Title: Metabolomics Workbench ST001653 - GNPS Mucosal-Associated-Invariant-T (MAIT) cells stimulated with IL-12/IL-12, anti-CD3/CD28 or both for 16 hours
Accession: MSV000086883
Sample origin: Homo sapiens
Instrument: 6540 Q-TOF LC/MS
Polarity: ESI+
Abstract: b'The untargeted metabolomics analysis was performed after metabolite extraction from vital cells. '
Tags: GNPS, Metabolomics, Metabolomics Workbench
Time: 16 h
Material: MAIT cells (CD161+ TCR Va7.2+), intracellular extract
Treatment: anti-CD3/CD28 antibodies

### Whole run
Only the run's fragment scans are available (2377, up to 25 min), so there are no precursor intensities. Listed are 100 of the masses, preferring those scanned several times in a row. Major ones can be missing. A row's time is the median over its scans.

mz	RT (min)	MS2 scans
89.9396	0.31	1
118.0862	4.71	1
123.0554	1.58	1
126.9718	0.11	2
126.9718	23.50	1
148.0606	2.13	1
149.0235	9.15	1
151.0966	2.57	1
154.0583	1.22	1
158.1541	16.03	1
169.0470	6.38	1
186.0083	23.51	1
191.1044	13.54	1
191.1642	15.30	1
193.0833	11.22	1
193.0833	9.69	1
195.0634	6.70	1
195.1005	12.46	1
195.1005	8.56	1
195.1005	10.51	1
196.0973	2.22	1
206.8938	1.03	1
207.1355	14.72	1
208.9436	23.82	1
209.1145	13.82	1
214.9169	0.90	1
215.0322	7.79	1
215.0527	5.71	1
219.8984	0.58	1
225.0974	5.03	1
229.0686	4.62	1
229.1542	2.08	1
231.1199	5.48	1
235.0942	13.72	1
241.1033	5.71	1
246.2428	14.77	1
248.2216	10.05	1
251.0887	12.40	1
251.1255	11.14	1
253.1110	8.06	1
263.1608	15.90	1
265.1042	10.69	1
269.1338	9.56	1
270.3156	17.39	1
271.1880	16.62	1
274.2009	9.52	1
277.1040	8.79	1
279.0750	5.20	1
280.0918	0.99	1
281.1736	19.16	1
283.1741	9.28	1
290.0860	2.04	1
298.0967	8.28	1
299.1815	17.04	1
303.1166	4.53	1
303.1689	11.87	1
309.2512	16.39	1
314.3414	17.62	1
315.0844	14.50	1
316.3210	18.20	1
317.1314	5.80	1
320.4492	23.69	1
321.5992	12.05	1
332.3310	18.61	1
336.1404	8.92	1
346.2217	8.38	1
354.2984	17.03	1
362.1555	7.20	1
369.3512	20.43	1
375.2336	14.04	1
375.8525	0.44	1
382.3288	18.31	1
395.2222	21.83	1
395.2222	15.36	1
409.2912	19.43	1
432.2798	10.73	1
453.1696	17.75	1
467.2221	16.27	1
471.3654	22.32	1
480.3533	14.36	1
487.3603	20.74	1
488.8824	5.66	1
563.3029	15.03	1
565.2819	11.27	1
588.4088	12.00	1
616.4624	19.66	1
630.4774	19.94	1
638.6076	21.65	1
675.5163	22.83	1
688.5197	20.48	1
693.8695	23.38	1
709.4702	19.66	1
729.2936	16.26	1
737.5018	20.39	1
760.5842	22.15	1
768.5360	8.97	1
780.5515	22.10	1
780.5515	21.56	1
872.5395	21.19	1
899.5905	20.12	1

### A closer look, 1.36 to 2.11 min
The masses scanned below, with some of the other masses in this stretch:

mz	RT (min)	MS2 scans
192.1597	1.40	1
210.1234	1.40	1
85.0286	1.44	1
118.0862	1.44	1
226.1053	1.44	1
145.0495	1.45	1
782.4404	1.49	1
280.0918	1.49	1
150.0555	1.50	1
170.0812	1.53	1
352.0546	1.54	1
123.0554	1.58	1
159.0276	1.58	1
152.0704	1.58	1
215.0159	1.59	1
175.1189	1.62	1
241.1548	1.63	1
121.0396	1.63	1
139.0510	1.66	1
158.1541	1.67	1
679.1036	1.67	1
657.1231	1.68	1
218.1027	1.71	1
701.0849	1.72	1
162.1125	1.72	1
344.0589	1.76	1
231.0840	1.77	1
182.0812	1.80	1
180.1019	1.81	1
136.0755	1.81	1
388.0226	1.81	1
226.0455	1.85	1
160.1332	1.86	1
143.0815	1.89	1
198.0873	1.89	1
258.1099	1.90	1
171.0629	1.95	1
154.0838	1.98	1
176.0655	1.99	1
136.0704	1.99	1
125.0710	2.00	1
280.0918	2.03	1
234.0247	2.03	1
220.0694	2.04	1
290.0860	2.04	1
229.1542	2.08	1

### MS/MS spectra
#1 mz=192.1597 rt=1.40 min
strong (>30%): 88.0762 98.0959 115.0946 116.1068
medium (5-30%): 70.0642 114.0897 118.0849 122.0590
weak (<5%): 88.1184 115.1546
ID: [M+H]+ of C9H21NO3; best candidate, uncertain: Triisopropanolamine, CC(O)CN(CC(C)O)CC(C)O. (p = 0.69).
Annotated peaks:
116.1068 C6H14NO+ loss of C3H8O2
98.0959 C6H12N+
88.0762 C4H10NO+
70.0642 C4H8N+
Ranked candidates for C9H21NO3 [M+H]+:
69% Triisopropanolamine, CC(O)CN(CC(C)O)CC(C)O
5% 1-[3-(2-methoxyethoxy)propylamino]propan-2-ol, COCCOCCCNCC(C)O
26% other

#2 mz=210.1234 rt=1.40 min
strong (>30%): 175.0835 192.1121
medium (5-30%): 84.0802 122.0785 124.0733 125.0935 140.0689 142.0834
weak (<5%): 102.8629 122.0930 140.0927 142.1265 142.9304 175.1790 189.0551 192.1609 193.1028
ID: Likely formula C10H15N3O2 ([M+H]+, ion C10H16N3O2+). (p = 0.72).
Annotated peaks:
192.1121 C10H14N3O+ loss of H2O
84.0802 C5H10N+

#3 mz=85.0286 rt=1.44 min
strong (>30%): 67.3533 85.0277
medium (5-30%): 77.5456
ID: Ion formula probably C4H5O2+. May be an in-source fragment.

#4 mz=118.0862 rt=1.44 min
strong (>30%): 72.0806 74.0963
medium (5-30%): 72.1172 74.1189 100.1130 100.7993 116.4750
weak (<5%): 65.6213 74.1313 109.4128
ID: Composition C5H12NO2+; not identified further. May be an in-source fragment. (p = 1.00).
Annotated peaks:
74.0963 C4H12N+ loss of CO2
72.0806 C4H10N+ loss of CH2O2

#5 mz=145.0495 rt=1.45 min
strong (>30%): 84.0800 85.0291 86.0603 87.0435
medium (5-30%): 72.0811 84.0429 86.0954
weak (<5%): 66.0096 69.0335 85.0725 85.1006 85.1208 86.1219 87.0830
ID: Precursor loses C2H4O2 to 85.0291. Low-mass fragments fit 87.0435 C4H7O2+, 85.0291 C4H5O2+. No formula scored well. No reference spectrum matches.

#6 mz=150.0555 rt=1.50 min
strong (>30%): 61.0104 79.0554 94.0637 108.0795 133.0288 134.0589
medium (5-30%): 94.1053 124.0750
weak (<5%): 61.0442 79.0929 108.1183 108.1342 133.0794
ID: Ion formula probably C8H8NO2+. This scan alone may not settle the call.

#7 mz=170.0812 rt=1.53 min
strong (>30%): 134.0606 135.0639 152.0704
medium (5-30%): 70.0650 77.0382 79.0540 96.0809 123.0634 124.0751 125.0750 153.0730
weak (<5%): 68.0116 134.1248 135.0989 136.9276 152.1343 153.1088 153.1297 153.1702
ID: [M+H]+ of C8H11NO3, probably pyridoxine, Cc1ncc(CO)c(CO)c1O. (p = 0.89). Likely class: Pyridines and derivatives.
Annotated peaks:
152.0704 C8H10NO2+ loss of H2O
134.0606 C8H8NO+ loss of 2 H2O
124.0751 C7H10NO+ loss of CH2O2
96.0809 C6H10N+ loss of C2H2O3
79.0540 C6H7+ loss of C2H5NO3
77.0382 C6H5+ loss of C2H7NO3
70.0650 C4H8N+
Ranked candidates for C8H11NO3 [M+H]+:
89% pyridoxine, Cc1ncc(CO)c(CO)c1O
11% other

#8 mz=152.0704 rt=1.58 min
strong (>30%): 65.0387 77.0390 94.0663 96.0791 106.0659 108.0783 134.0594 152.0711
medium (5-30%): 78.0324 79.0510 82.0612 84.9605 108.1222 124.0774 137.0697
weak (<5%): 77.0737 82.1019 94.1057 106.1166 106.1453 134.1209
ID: Elutes with scan 7, and together they fit one molecule, C8H11NO3, as [M+H]+ there and [M+H-H2O]+ here. So this ion is probably C8H10NO2+.
Annotated peaks:
152.0711 C8H10NO2+ (precursor)
134.0594 C8H8NO+ loss of H2O
106.0659 C7H8N+ loss of CH2O2
77.0390 C6H5+ loss of C2H5NO2
65.0387 C5H5+ loss of C3H5NO2

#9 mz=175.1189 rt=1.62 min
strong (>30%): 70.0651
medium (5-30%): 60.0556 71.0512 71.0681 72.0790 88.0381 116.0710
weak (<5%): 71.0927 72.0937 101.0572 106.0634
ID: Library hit: Arginine; C6H14N4O2; [M+H]+; N(CCCC(N)C(=O)O)C(=N)N. A positional isomer or stereoisomer could give the same spectrum.
Annotated peaks:
116.0710 C5H10NO2+ (piece *CCCC(N)C(=O)O)
70.0651 C4H8N+

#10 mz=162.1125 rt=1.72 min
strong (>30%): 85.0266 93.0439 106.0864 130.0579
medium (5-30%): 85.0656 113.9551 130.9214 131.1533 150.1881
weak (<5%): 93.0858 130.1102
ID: Composition C7H16NO3+; not identified further. Some main peaks are unassigned, so the spectrum may be mixed.

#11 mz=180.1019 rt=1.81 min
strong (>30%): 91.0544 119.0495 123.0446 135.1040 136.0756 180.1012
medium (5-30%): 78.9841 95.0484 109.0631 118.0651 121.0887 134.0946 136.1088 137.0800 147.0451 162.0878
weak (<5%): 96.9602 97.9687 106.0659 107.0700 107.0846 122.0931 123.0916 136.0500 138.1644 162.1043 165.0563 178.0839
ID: Likely formula C10H13NO2 ([M+H]+, ion C10H14NO2+). (p = 0.77).
Annotated peaks:
180.1012 C10H14NO2+ (precursor)
136.0756 C8H10NO+ loss of C2H4O
135.1040 C9H13N+•
123.0446 C7H7O2+ loss of C3H7N
121.0887 C8H11N+•
119.0495 C8H7O+ loss of C2H7NO
118.0651 C8H8N+ loss of C2H6O2
106.0659 C7H8N+ loss of C3H6O2
95.0484 C6H7O+ loss of C4H7NO
91.0544 C7H7+ loss of C3H7NO2

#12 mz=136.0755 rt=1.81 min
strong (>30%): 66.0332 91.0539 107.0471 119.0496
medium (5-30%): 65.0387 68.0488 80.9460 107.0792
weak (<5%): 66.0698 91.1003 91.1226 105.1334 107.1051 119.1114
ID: Composition C8H10NO+; not identified further. (p = 1.00).
Annotated peaks:
119.0496 C8H7O+ loss of NH3
91.0539 C7H7+ loss of CH3NO
68.0488 C4H6N+ loss of C4H4O
66.0332 C4H4N+ loss of C4H6O
65.0387 C5H5+ loss of C3H5NO

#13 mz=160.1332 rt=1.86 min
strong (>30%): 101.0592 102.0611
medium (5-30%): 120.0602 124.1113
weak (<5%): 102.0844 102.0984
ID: Composition C8H18NO2+; not identified further. (p = 1.00).
Annotated peaks:
124.1113 C8H14N+ loss of 2 H2O
101.0592 C5H9O2+ loss of C3H9N

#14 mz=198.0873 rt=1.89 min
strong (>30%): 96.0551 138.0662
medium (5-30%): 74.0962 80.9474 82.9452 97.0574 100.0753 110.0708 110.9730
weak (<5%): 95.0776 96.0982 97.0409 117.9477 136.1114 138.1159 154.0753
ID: Likely formula C8H11N3O3 ([M+H]+, ion C8H12N3O3+). (p = 0.96).
Annotated peaks:
138.0662 C6H8N3O+ loss of C2H4O2
110.0708 C5H8N3+ loss of C3H4O3
100.0753 C5H10NO+ loss of C3H2N2O2
96.0551 C4H6N3+
Ranked candidates for C8H11N3O3 [M+H]+:
18% 3-(2-acetamido-1H-imidazol-5-yl)propanoic acid, CC(=O)Nc1ncc(CCC(=O)O)[nH]1
3% CC(=O)Nc1nc[nH]c1CCC(=O)O (in silico)
79% other

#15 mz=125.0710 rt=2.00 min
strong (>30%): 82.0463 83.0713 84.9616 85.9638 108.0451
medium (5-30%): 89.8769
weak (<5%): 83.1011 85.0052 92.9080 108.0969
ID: Ion formula probably C6H9N2O+. This scan alone may not settle the call. Some main peaks are unassigned, so the spectrum may be mixed.

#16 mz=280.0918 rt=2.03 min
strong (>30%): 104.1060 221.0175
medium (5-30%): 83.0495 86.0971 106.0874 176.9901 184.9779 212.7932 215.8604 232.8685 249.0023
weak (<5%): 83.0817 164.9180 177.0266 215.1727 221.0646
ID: [M+Na]+ of C8H20NO6P; best candidate, uncertain: Glycero-3-phosphocholine, C[N+](C)(C)CCOP(=O)([O-])OCC(O)CO. (p = 0.69). Likely class: Glycerophospholipids.
Annotated peaks:
221.0175 C5H11NaO6P+ loss of C3H9N
104.1060 C5H14NO+
86.0971 C5H12N+
83.0495 C5H7O+
Ranked candidates for C8H20NO6P [M+Na]+:
69% Glycero-3-phosphocholine, C[N+](C)(C)CCOP(=O)([O-])OCC(O)CO
19% beta-glycerylphosphocholine, C[N+](C)(C)CCOP(=O)([O-])OC(CO)CO
12% other

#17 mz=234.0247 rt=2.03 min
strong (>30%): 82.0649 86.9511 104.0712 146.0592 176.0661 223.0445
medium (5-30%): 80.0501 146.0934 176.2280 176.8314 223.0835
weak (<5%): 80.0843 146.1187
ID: No formula scored well. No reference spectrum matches.

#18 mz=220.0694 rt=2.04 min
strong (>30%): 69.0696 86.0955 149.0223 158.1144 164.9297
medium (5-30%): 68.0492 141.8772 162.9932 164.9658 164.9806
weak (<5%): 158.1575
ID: Composition C8H11N3NaO3+; not identified further. This ion alone may not settle the call. Some main peaks are unassigned, so the spectrum may be mixed.

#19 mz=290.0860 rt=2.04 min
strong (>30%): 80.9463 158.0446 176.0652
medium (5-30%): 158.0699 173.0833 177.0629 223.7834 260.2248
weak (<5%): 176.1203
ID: Ion formula probably C10H13N5NaO4+.

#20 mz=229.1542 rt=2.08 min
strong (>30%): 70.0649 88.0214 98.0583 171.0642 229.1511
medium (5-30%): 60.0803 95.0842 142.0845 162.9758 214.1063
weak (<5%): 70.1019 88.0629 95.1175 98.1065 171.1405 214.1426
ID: Ion formula probably C11H21N2O3+. This scan alone may not settle the call.

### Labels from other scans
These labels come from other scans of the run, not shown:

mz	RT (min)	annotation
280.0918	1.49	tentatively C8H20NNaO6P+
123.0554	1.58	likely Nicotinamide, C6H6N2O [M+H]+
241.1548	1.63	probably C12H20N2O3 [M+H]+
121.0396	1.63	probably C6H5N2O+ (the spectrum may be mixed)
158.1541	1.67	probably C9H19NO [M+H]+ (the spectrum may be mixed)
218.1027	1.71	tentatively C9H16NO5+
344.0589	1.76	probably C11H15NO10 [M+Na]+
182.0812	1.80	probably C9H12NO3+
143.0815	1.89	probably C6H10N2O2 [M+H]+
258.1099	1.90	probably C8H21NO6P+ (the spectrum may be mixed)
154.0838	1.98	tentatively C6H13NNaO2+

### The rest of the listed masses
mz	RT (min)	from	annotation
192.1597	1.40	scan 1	tentatively Triisopropanolamine, C9H21NO3 [M+H]+, usually a lab contaminant
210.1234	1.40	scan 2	probably C10H15N3O2 [M+H]+
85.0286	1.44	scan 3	tentatively C4H5O2+
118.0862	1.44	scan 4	C5H12NO2+
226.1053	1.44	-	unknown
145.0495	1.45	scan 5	unknown
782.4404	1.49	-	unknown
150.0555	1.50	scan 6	tentatively C8H8NO2+
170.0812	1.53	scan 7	likely pyridoxine, C8H11NO3 [M+H]+
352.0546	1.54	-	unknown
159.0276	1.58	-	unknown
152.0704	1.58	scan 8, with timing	probably [M+H-H2O]+ of the molecule that gives 170.0812 (likely pyridoxine)
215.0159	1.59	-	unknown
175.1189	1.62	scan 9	putatively Arginine, C6H14N4O2 [M+H]+
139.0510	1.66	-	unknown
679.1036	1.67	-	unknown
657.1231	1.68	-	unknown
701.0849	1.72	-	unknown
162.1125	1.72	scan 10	probably C7H16NO3+ (the spectrum may be mixed)
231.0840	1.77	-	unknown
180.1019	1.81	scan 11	probably C10H13NO2 [M+H]+
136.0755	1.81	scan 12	C8H10NO+
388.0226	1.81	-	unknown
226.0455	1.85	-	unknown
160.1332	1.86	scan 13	C8H18NO2+
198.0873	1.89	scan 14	probably C8H11N3O3 [M+H]+
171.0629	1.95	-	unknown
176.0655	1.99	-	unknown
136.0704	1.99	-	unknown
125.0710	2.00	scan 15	tentatively C6H9N2O+ (the spectrum may be mixed)
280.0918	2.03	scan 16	tentatively Glycero-3-phosphocholine, C8H20NO6P [M+Na]+
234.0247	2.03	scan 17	unknown
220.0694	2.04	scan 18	probably C8H11N3NaO3+ (the spectrum may be mixed)
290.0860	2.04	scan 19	tentatively C10H13N5NaO4+
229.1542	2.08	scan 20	tentatively C11H21N2O3+

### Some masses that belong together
- At 1.53 min, 2 masses probably come from one molecule, likely pyridoxine (C8H11NO3): 170.0812 [M+H]+ and 152.0704 [M+H-H2O]+.